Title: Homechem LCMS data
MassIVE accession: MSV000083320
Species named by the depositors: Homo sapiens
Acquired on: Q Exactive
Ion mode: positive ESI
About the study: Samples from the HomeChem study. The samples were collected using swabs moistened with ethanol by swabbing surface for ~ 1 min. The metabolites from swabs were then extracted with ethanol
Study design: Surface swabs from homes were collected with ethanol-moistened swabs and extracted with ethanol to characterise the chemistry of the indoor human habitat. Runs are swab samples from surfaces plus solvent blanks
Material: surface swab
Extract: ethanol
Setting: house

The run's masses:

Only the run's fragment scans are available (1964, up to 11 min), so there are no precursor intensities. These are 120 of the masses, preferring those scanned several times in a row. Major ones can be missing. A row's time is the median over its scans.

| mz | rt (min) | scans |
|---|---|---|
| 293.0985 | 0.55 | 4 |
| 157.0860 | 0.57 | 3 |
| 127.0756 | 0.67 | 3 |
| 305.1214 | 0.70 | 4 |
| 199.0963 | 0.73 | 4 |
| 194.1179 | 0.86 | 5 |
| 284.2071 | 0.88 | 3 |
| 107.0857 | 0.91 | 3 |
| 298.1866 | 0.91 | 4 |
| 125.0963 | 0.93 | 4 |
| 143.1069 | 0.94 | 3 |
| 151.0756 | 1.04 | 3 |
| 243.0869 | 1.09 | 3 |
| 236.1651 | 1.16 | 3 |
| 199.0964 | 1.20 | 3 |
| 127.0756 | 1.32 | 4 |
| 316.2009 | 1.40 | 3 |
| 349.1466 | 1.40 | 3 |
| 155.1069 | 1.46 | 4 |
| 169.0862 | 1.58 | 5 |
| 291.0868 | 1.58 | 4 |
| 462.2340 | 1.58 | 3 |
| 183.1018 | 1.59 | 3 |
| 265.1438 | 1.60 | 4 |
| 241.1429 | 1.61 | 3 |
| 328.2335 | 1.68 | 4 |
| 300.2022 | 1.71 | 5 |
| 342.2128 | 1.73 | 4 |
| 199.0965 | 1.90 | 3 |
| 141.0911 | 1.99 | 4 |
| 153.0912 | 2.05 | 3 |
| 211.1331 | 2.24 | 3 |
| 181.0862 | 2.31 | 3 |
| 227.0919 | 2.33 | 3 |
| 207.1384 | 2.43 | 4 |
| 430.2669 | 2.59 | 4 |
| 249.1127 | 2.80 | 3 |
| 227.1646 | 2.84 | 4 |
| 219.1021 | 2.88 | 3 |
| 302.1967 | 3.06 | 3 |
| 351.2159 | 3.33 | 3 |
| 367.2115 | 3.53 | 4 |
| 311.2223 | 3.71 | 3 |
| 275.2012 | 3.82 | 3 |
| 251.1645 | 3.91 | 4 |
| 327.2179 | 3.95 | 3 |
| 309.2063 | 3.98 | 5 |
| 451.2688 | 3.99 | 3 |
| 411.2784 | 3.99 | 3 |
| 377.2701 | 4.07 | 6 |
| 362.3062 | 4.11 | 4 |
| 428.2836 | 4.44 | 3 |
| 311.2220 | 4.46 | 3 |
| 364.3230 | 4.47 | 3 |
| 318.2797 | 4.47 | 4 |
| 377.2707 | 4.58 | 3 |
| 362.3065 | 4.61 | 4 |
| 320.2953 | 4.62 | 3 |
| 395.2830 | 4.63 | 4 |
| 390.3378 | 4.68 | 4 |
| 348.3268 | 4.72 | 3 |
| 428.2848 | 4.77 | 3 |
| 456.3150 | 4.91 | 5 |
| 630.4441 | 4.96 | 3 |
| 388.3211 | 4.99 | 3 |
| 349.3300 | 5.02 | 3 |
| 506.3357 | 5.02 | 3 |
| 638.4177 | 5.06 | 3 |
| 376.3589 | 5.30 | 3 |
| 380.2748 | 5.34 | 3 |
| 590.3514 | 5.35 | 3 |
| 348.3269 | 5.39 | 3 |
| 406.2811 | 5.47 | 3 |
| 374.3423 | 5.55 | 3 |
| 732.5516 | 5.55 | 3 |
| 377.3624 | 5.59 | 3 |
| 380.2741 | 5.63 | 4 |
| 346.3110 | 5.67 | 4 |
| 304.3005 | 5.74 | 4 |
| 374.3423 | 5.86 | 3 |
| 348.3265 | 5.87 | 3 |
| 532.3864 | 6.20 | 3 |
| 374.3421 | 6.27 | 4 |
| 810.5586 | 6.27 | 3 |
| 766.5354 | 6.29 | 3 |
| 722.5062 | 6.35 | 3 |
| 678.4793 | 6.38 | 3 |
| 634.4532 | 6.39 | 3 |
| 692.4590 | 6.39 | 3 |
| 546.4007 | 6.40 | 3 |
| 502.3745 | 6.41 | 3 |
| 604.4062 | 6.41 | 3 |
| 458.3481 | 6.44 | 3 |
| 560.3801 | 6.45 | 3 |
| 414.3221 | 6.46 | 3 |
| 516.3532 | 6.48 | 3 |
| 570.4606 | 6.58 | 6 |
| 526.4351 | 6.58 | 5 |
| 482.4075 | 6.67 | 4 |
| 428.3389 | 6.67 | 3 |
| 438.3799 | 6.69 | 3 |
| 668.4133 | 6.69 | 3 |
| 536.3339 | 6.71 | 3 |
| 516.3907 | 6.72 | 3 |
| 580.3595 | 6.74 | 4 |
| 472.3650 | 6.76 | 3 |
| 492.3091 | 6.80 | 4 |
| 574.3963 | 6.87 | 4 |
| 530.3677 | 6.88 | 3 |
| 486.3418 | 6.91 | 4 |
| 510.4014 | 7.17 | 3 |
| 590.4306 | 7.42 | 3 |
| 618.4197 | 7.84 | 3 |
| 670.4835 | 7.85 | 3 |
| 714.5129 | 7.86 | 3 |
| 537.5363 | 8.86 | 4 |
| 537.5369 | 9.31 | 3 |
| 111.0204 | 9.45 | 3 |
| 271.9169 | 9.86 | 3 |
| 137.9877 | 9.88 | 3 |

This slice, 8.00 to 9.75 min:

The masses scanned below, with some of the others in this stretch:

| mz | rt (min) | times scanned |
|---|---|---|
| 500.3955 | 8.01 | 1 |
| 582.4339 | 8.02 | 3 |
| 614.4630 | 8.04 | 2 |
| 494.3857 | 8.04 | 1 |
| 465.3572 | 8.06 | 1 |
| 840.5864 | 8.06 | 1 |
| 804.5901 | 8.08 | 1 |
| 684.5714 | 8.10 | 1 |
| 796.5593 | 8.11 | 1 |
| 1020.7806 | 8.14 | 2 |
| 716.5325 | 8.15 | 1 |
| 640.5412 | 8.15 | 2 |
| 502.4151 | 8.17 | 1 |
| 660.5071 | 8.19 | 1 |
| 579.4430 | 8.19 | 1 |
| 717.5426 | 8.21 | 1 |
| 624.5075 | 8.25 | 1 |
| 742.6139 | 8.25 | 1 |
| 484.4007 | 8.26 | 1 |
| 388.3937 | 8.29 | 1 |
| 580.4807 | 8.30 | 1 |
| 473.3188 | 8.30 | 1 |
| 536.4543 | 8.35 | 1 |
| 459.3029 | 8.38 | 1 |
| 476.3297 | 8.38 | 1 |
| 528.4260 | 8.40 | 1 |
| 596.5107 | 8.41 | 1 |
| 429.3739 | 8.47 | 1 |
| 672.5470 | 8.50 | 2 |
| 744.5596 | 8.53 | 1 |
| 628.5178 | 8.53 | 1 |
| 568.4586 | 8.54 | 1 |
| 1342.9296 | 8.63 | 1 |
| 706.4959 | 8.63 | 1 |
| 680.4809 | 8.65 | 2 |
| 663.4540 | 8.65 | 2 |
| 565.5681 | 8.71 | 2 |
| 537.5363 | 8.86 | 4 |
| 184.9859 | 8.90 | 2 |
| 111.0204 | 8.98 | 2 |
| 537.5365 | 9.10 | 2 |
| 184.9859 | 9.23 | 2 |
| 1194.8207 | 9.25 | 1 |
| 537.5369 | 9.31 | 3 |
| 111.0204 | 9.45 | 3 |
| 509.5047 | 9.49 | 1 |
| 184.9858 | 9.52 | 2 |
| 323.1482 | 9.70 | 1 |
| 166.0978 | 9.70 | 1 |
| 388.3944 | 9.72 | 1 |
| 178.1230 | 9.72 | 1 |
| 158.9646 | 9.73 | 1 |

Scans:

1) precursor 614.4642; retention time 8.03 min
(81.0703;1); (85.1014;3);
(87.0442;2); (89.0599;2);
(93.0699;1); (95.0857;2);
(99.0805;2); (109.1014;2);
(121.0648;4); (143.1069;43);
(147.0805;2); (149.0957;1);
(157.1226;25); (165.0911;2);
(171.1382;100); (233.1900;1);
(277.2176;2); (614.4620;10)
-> [M+NH4]+ of C34H60O8; a weak lead is CCCCCCCCCc1ccc(OCCOCCOCCOCCOCCOCCOC(=O)CCCCCC)cc1 or something close to it. Confidence 0.52.
Ranked candidates for C34H60O8 [M+NH4]+:
CCCCCCCCCc1ccc(OCCOCCOCCOCCOCCOCCOC(=O)CCCCCC)cc1, p=0.35
CCCCCCCCc1ccc(OCCOCCOCCOCCOCCOCCOC(=O)CCCCCCC)cc1, p=0.10
none of these, p=0.55
Peak assignments:
143.1069 C8H15O2+
157.1226 C9H17O2+
171.1382 C10H19O2+
614.4620 C34H64NO8+ precursor

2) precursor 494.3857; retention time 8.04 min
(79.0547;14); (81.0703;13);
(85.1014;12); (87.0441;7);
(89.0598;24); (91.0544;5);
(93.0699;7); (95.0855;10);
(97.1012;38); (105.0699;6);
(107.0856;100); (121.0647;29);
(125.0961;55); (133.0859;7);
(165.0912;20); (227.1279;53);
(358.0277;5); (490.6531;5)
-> Tentative formulas, best first: C29H52NO5+ 0.87. Under C29H52NO5+: fragments: 227.1279 C12H19O4+, 165.0912 C10H13O2+, 125.0961 C8H13O+, 121.0647 C8H9O+, 107.0856 C8H11+, 105.0699 C8H9+, 97.1012 C7H13+, 95.0855 C7H11+, 93.0699 C7H9+, 91.0544 C7H7+, 87.0441 C4H7O2+, 85.1014 C6H13+, 81.0703 C6H9+, 79.0547 C6H7+. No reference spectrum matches.

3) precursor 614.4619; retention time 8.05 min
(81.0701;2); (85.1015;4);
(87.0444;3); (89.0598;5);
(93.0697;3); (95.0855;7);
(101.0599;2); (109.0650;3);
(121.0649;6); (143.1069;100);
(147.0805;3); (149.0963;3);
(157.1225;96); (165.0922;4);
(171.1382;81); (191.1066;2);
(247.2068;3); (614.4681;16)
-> [M+NH4]+ of C34H60O8; a weak lead is CCCCCCCCCc1ccc(OCCOCCOCCOCCOCCOCCOC(=O)CCCCCC)cc1 or something close to it. Confidence 0.52.
Ranked candidates for C34H60O8 [M+NH4]+:
CCCCCCCCCc1ccc(OCCOCCOCCOCCOCCOCCOC(=O)CCCCCC)cc1, p=0.35
CCCCCCCCc1ccc(OCCOCCOCCOCCOCCOCCOC(=O)CCCCCCC)cc1, p=0.10
none of these, p=0.55
Peak assignments:
95.0855 C7H11+
121.0649 C8H9O+
143.1069 C8H15O2+
157.1225 C9H17O2+
171.1382 C10H19O2+
614.4681 C34H64NO8+ precursor

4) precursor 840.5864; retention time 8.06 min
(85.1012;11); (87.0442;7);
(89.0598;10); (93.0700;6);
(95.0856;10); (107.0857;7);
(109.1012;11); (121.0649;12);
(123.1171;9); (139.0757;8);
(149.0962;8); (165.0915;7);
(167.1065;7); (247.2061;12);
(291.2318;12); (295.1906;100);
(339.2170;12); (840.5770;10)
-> Low-mass fragments fit 149.0962 C10H13O+, 123.1171 C9H15+, 121.0649 C8H9O+, 109.1012 C8H13+, 107.0857 C8H11+, 95.0856 C7H11+, 93.0700 C7H9+, 89.0598 C4H9O2+, 87.0442 C4H7O2+, 85.1012 C6H13+. Formula: undetermined. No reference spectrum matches.

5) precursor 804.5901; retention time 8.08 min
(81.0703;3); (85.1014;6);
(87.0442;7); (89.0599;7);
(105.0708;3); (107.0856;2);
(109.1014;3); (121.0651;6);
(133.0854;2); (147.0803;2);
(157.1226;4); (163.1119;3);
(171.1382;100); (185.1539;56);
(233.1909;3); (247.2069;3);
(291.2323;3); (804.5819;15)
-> Low-mass fragments fit 171.1382 C10H19O2+, 121.0651 C8H9O+, 89.0599 C4H9O2+, 87.0442 C4H7O2+, 85.1014 C6H13+. Formula: undetermined. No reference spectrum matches.

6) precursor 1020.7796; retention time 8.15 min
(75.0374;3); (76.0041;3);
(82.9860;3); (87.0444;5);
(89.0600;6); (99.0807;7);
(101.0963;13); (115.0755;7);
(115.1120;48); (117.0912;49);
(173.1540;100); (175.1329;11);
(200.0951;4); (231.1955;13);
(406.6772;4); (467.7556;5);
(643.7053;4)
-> Tentative composition C52H110NO17+. Confidence 0.64.
Ranked candidates for C52H106O17 [M+NH4]+:
CCCCOCC(C)OCC(C)OCC(C)OCC(C)OCC(C)OCC(C)OCC(C)OCC(C)OCC(C)OCC(C)OCC(C)OCC(C)OCC(C)OCC(C)OCC(C)OCC(C)O, p=0.48
none of these, p=0.52
Peak assignments:
87.0444 C4H7O2+
89.0600 C4H9O2+
99.0807 C6H11O+
101.0963 C6H13O+
115.0755 C6H11O2+
115.1120 C7H15O+
117.0912 C6H13O2+
173.1540 C10H21O2+
175.1329 C9H19O3+
231.1955 C13H27O3+

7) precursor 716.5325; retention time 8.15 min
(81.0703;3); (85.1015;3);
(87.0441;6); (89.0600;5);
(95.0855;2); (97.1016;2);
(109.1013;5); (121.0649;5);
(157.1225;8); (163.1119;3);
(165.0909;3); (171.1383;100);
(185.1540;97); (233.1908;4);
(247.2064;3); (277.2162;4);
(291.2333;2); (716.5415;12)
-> Tentative formulas, best first: C39H74NO10+ 0.78. Under C39H74NO10+: fragments: 233.1908 C16H25O+, 185.1540 C11H21O2+, 171.1383 C10H19O2+, 157.1225 C9H17O2+, 121.0649 C8H9O+, 109.1013 C8H13+, 87.0441 C4H7O2+. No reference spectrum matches.

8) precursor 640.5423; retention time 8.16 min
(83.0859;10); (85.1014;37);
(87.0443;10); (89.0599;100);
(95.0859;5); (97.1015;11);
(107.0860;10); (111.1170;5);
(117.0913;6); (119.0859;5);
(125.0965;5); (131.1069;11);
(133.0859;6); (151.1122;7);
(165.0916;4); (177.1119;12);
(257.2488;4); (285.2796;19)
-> Low-mass fragments fit 151.1122 C10H15O+, 131.1069 C7H15O2+, 117.0913 C6H13O2+, 111.1170 C8H15+, 107.0860 C8H11+, 97.1015 C7H13+, 89.0599 C4H9O2+, 87.0443 C4H7O2+, 85.1014 C6H13+, 83.0859 C6H11+. Commonly read as 89.0599 (polyethylene glycol unit), though other structures fit. Tentative formulas, best first: C38H75NO4P+ 0.09. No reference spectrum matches.

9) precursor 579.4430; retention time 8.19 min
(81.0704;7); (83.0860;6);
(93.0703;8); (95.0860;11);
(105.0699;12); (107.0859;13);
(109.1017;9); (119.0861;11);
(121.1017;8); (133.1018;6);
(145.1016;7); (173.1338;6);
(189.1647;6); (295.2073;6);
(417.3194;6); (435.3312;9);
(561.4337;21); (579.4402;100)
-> Composition C38H59O4+; not identified further. Confidence 0.98.
Peak assignments:
81.0704 C6H9+
83.0860 C6H11+
93.0703 C7H9+
95.0860 C7H11+
105.0699 C8H9+
107.0859 C8H11+
109.1017 C8H13+
119.0861 C9H11+
121.1017 C9H13+
133.1018 C10H13+
145.1016 C11H13+
189.1647 C14H21+
295.2073 C21H27O+
561.4337 C38H57O3+ (loss of H2O)
579.4402 C38H59O4+ precursor

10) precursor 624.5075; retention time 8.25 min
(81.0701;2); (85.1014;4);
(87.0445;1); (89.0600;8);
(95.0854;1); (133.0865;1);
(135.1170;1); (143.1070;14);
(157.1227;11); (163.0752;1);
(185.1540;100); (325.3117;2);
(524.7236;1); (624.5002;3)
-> [M+NH4]+ of C33H66O9; probably CCCCCCCCCCOCCOCCOCCOCCOCCOCCOCCOC(=O)CCCCCCCC or a near isomer. Confidence 0.71. Likely class: Fatty Acyls.
Peak assignments:
143.1070 C8H15O2+
157.1227 C9H17O2+
185.1540 C11H21O2+
624.5002 C33H70NO9+ precursor

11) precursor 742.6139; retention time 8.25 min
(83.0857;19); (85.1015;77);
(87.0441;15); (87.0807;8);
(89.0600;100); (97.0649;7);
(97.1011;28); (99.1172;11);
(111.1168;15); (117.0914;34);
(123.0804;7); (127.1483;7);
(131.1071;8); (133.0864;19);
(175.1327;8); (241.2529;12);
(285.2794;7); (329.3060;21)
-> Low-mass fragments fit 133.0864 C6H13O3+, 131.1071 C7H15O2+, 127.1483 C9H19+, 117.0914 C6H13O2+, 111.1168 C8H15+, 99.1172 C7H15+, 97.1011 C7H13+, 97.0649 C6H9O+, 89.0600 C4H9O2+, 87.0807 C5H11O+, 87.0441 C4H7O2+, 85.1015 C6H13+, 83.0857 C6H11+. Commonly read as 133.0864 (polyethylene glycol unit), 89.0600 (polyethylene glycol unit), though other structures fit. Formula: undetermined. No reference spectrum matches.

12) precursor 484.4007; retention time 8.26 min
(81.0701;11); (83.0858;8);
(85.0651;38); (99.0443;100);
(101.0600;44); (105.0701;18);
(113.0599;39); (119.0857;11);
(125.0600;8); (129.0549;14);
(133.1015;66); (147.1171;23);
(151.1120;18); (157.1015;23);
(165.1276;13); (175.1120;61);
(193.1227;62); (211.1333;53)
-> Composition C28H54NO5+; not identified further. Confidence 0.96.
Peak assignments:
81.0701 C6H9+
83.0858 C6H11+
85.0651 C5H9O+
99.0443 C5H7O2+
101.0600 C5H9O2+
105.0701 C8H9+
113.0599 C6H9O2+
119.0857 C9H11+
125.0600 C7H9O2+
129.0549 C6H9O3+
133.1015 C10H13+
147.1171 C11H15+
151.1120 C10H15O+
157.1015 C12H13+
165.1276 C11H17O+
175.1120 C12H15O+
193.1227 C12H17O2+
211.1333 C12H19O3+

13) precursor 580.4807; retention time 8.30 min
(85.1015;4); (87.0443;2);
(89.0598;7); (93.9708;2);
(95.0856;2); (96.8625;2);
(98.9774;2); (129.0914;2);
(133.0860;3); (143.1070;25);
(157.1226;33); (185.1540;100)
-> Low-mass fragments fit 157.1226 C9H17O2+, 143.1070 C8H15O2+, 89.0598 C4H9O2+. Tentative formulas, best first: C31H66NO8+ 0.44. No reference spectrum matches.

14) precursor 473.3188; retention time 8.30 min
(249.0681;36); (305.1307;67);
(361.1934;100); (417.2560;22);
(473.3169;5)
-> Ion C29H46O3P+, likely [M+H]+ of C29H45O3P; structure open. Confidence 0.92. Likely class: Benzene and substituted derivatives.
Ranked candidates for C29H45O3P [M+H]+:
CC(C)(C)c1ccc(OP(C)(=O)Oc2ccc(C(C)(C)C)cc2C(C)(C)C)c(C(C)(C)C)c1, p=0.25
bis(2,4-ditert-butylphenyl) methyl phosphite, COP(Oc1ccc(C(C)(C)C)cc1C(C)(C)C)Oc1ccc(C(C)(C)C)cc1C(C)(C)C, p=0.14
Cc1cc(C(C)(C)C)c(OP(O)Oc2ccc(C(C)(C)C)cc2C(C)(C)C)c(C(C)(C)C)c1, p=0.11
none of these, p=0.50
Peak assignments:
249.0681 C13H14O3P+
305.1307 C17H22O3P+ (loss of C12H24)
361.1934 C21H30O3P+ (loss of C8H16)
417.2560 C25H38O3P+ (loss of C4H8)
473.3169 C29H46O3P+ precursor

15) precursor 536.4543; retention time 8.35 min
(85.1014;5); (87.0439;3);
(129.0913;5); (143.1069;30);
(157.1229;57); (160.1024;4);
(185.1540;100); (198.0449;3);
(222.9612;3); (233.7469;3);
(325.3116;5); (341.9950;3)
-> Low-mass fragments fit 157.1229 C9H17O2+, 143.1069 C8H15O2+, 129.0913 C7H13O2+, 85.1014 C6H13+. Tentative formulas, best first: C29H62NO7+ 0.41. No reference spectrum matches.

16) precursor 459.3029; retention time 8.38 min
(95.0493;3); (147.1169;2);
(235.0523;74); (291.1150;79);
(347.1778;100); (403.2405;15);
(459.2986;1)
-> Ion C28H44O3P+, likely [M+H]+ of C28H43O3P; structure open. Confidence 0.90. Likely class: Benzene and substituted derivatives.
Ranked candidates for C28H43O3P [M+H]+:
bis(2,4-ditert-butylphenyl) hydrogen phosphite, CC(C)(C)c1ccc(OP(O)Oc2ccc(C(C)(C)C)cc2C(C)(C)C)c(C(C)(C)C)c1, p=0.49
bis(3,5-ditert-butylphenyl) hydrogen phosphite, CC(C)(C)c1cc(OP(O)Oc2cc(C(C)(C)C)cc(C(C)(C)C)c2)cc(C(C)(C)C)c1, p=0.03
bis(3,4-ditert-butylphenyl) hydrogen phosphite, CC(C)(C)c1ccc(OP(O)Oc2ccc(C(C)(C)C)c(C(C)(C)C)c2)cc1C(C)(C)C, p=0.03
none of these, p=0.45
Peak assignments:
235.0523 C12H12O3P+
291.1150 C16H20O3P+ (loss of C12H24)
347.1778 C20H28O3P+ (loss of C8H16)
403.2405 C24H36O3P+ (loss of C4H8)
459.2986 C28H44O3P+ precursor

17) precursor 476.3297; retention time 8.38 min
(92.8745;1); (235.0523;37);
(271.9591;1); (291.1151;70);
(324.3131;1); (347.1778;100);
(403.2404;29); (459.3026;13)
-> Appears at about the same time as scan 16, and together they fit one molecule, C28H43O3P, as [M+H]+ there and [M+NH4]+ here. [M+NH4]+ of C28H43O3P; best candidate, uncertain: bis(2,4-ditert-butylphenyl) hydrogen phosphite, CC(C)(C)c1ccc(OP(O)Oc2ccc(C(C)(C)C)cc2C(C)(C)C)c(C(C)(C)C)c1. Confidence 0.57. Likely class: Benzene and substituted derivatives.
Ranked candidates for C28H43O3P [M+NH4]+:
bis(2,4-ditert-butylphenyl) hydrogen phosphite, CC(C)(C)c1ccc(OP(O)Oc2ccc(C(C)(C)C)cc2C(C)(C)C)c(C(C)(C)C)c1, p=0.57
none of these, p=0.43
Peak assignments:
235.0523 C12H12O3P+
291.1151 C16H20O3P+ (loss of C12H27N)
347.1778 C20H28O3P+ (loss of C8H19N)
403.2404 C24H36O3P+ (loss of C4H11N)
459.3026 C28H44O3P+ (loss of NH3)

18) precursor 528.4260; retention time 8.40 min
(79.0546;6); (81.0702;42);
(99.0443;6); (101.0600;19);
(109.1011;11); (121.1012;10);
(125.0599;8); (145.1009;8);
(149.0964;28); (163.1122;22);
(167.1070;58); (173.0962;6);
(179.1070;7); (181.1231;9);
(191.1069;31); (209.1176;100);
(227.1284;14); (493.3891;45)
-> Ion C30H58NO6+, likely [M+NH4]+ of C30H54O6; structure open. Confidence 0.95.
Peak assignments:
79.0546 C6H7+
81.0702 C6H9+
99.0443 C5H7O2+
101.0600 C5H9O2+
109.1011 C8H13+
121.1012 C9H13+
125.0599 C7H9O2+
145.1009 C11H13+
149.0964 C10H13O+
163.1122 C11H15O+
167.1070 C10H15O2+
173.0962 C12H13O+
179.1070 C11H15O2+
181.1231 C11H17O2+
191.1069 C12H15O2+
209.1176 C12H17O3+
227.1284 C12H19O4+
493.3891 C30H53O5+ (loss of H2O + NH3)

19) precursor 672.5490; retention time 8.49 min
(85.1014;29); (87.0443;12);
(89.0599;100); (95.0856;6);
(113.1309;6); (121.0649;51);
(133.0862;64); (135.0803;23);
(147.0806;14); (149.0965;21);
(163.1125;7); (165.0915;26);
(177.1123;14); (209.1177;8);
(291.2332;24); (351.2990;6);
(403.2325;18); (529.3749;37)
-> Low-mass fragments fit 163.1125 C11H15O+, 149.0965 C10H13O+, 133.0862 C6H13O3+, 121.0649 C8H9O+, 95.0856 C7H11+, 89.0599 C4H9O2+, 87.0443 C4H7O2+, 85.1014 C6H13+. Commonly read as 133.0862 (polyethylene glycol unit), 89.0599 (polyethylene glycol unit), though other structures fit. Formula: undetermined. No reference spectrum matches.

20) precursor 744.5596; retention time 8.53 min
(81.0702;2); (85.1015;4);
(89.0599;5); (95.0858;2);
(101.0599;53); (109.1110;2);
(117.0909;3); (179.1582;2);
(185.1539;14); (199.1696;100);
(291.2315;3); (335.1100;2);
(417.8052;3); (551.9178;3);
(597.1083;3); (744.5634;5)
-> Low-mass fragments fit 101.0599 C5H9O2+, 89.0599 C4H9O2+. Tentative formulas, best first: C39H79NNaO10+ 0.10. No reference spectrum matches.

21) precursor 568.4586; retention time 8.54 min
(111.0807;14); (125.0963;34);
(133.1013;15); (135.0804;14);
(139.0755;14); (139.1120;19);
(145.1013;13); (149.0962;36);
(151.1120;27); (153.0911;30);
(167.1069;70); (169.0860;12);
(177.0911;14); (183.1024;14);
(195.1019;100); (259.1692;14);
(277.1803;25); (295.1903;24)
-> Ion C33H62NO6+, likely [M+NH4]+ of C33H58O6; structure open. Confidence 0.98.
Peak assignments:
111.0807 C7H11O+
125.0963 C8H13O+
133.1013 C10H13+
135.0804 C9H11O+
139.0755 C8H11O2+
139.1120 C9H15O+
145.1013 C11H13+
149.0962 C10H13O+
151.1120 C10H15O+
153.0911 C9H13O2+
167.1069 C10H15O2+
169.0860 C9H13O3+
177.0911 C11H13O2+
183.1024 C10H15O3+
195.1019 C11H15O3+
259.1692 C17H23O2+
277.1803 C17H25O3+
295.1903 C17H27O4+

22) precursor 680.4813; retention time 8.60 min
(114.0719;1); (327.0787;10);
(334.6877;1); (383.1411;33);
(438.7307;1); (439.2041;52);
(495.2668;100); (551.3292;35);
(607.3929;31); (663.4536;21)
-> Likely Tris(2,4-di-tert-butylphenyl)phosphate, CC(C)(C)c1ccc(OP(=O)(Oc2ccc(C(C)(C)C)cc2C(C)(C)C)Oc2ccc(C(C)(C)C)cc2C(C)(C)C)c(C(C)(C)C)c1 (C42H63O4P, [M+NH4]+). Confidence 0.84. Likely class: Organic phosphoric acids and derivatives.
Ranked candidates for C42H63O4P [M+NH4]+:
Tris(2,4-di-tert-butylphenyl)phosphate, CC(C)(C)c1ccc(OP(=O)(Oc2ccc(C(C)(C)C)cc2C(C)(C)C)Oc2ccc(C(C)(C)C)cc2C(C)(C)C)c(C(C)(C)C)c1, p=0.84
none of these, p=0.16
Peak assignments:
327.0787 C18H16O4P+
383.1411 C22H24O4P+
439.2041 C26H32O4P+
495.2668 C30H40O4P+ (loss of C12H27N)
551.3292 C34H48O4P+ (loss of C8H19N)
607.3929 C38H56O4P+ (loss of C4H11N)
663.4536 C42H64O4P+ (loss of NH3)

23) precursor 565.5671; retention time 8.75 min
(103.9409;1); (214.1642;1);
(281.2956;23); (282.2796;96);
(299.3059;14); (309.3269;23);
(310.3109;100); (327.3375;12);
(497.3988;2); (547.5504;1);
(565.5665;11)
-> [M+H]+ of C36H72N2O2; probably N-[2-(hexadecanoylamino)ethyl]octadecanamide, CCCCCCCCCCCCCCCCCC(=O)NCCNC(=O)CCCCCCCCCCCCCCC or a near isomer. Confidence 0.73. Likely class: Fatty Acyls.
Peak assignments:
281.2956 C18H37N2+
282.2796 C18H36NO+
299.3059 C18H39N2O+
309.3269 C20H41N2+
310.3109 C20H40NO+
327.3375 C20H43N2O+
565.5665 C36H73N2O2+ precursor

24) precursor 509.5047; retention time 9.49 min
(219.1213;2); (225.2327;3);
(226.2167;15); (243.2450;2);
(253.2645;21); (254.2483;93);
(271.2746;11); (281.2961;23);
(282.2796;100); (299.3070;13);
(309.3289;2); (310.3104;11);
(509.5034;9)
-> Ion C32H65N2O2+, likely [M+H]+ of C32H64N2O2; structure open. Confidence 0.94. Likely class: Fatty Acyls.
Ranked candidates for C32H64N2O2 [M+H]+:
N-[2-(tetradecanoylamino)ethyl]hexadecanamide, CCCCCCCCCCCCCCCC(=O)NCCNC(=O)CCCCCCCCCCCCC, p=0.50
none of these, p=0.50
Peak assignments:
226.2167 C14H28NO+
253.2645 C16H33N2+
254.2483 C16H32NO+
271.2746 C16H35N2O+
281.2961 C18H37N2+
282.2796 C18H36NO+
299.3070 C18H39N2O+
310.3104 C20H40NO+ (loss of C12H25NO)
509.5034 C32H65N2O2+ precursor

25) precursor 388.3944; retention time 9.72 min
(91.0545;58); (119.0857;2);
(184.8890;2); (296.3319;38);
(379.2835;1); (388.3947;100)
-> N-Benzyldimethylstearyl ammonium, CCCCCCCCCCCCCCCCCC[N+](C)(C)Cc1ccccc1 or a close isomer (C27H50N, [M]+). Confidence 0.96.
Ranked candidates for C27H50N [M]+:
N-Benzyldimethylstearyl ammonium, CCCCCCCCCCCCCCCCCC[N+](C)(C)Cc1ccccc1, p=0.48
none of these, p=0.52
Peak assignments:
91.0545 C7H7+
119.0857 C9H11+
296.3319 C20H42N+ (loss of C7H8)
388.3947 C27H50N+ precursor

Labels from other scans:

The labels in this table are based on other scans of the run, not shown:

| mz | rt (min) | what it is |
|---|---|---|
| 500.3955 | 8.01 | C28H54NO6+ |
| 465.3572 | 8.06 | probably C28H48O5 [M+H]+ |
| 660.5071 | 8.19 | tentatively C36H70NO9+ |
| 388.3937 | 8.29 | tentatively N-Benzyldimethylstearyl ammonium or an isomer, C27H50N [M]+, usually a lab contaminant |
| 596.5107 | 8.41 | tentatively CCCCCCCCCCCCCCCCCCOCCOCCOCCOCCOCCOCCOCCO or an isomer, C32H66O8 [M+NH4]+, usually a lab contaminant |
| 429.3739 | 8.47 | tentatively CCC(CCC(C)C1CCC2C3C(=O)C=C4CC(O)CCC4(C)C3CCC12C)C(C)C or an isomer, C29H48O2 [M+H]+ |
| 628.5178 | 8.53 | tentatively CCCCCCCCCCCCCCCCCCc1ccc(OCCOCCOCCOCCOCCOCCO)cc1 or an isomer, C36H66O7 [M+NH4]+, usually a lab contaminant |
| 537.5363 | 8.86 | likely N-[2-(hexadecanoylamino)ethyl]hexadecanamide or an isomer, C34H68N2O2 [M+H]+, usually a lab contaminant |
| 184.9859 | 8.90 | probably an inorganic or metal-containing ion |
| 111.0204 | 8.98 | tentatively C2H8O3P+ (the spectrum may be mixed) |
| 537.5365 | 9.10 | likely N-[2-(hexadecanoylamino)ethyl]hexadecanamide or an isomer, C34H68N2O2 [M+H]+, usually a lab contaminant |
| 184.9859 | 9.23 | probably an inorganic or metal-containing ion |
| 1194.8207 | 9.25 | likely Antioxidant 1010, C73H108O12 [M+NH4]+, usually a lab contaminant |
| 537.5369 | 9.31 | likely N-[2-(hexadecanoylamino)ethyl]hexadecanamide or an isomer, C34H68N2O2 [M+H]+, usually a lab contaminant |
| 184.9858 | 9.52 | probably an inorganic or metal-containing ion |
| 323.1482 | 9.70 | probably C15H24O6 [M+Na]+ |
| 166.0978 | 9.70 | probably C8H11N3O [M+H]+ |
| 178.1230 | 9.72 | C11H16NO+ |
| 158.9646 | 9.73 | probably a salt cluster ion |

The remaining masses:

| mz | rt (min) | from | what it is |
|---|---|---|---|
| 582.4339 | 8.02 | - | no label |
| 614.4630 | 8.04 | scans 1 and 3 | tentatively CCCCCCCCCc1ccc(OCCOCCOCCOCCOCCOCCOC(=O)CCCCCC)cc1 or an isomer, C34H60O8 [M+NH4]+, usually a lab contaminant |
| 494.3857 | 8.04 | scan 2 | no label |
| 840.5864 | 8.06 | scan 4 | no label |
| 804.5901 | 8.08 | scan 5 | no label |
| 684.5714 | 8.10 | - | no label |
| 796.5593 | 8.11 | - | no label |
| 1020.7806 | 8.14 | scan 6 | tentatively C52H110NO17+ |
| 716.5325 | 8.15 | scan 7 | no label |
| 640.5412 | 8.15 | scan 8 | no label |
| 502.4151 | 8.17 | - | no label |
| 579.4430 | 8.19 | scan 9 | C38H59O4+ |
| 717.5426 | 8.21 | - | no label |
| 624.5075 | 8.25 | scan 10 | likely CCCCCCCCCCOCCOCCOCCOCCOCCOCCOCCOC(=O)CCCCCCCC or an isomer, C33H66O9 [M+NH4]+, usually a lab contaminant |
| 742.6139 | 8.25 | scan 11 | no label |
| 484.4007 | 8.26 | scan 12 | C28H54NO5+ |
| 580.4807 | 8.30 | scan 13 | no label |
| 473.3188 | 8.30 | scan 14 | probably C29H45O3P [M+H]+ |
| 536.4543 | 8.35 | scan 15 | no label |
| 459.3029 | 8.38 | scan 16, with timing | probably [M+H]+ of the molecule that gives 476.3297 (C28H43O3P), usually a lab contaminant |
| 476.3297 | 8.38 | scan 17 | tentatively bis(2,4-ditert-butylphenyl) hydrogen phosphite, C28H43O3P [M+NH4]+, usually a lab contaminant |
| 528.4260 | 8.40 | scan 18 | probably C30H54O6 [M+NH4]+ |
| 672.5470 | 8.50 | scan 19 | no label |
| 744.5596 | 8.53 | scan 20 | no label |
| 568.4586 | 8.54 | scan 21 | probably C33H58O6 [M+NH4]+ |
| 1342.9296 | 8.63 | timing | probably [2M+NH4]+ of the molecule that gives 680.4809 (likely Tris(2,4-di-tert-butylphenyl)phosphate), usually a lab contaminant |
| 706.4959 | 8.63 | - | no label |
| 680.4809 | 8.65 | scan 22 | likely Tris(2,4-di-tert-butylphenyl)phosphate, C42H63O4P [M+NH4]+, usually a lab contaminant |
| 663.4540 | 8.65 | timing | probably [M+H]+ of the molecule that gives 680.4809 (likely Tris(2,4-di-tert-butylphenyl)phosphate), usually a lab contaminant |
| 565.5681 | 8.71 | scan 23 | likely N-[2-(hexadecanoylamino)ethyl]octadecanamide or an isomer, C36H72N2O2 [M+H]+, usually a lab contaminant |
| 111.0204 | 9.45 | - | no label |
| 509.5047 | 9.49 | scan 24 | probably C32H64N2O2 [M+H]+ |
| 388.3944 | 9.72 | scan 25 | N-Benzyldimethylstearyl ammonium or an isomer, C27H50N [M]+, usually a lab contaminant |

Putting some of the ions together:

- At 8.38 min, 2 masses probably come from one molecule, tentatively bis(2,4-ditert-butylphenyl) hydrogen phosphite (C28H43O3P), usually a lab contaminant: 476.3297 [M+NH4]+ and 459.3029 [M+H]+.
- At 8.65 min, 3 masses probably come from one molecule, likely Tris(2,4-di-tert-butylphenyl)phosphate (C42H63O4P), usually a lab contaminant: 680.4809 [M+NH4]+, 663.4540 [M+H]+ and 1342.9296 [2M+NH4]+.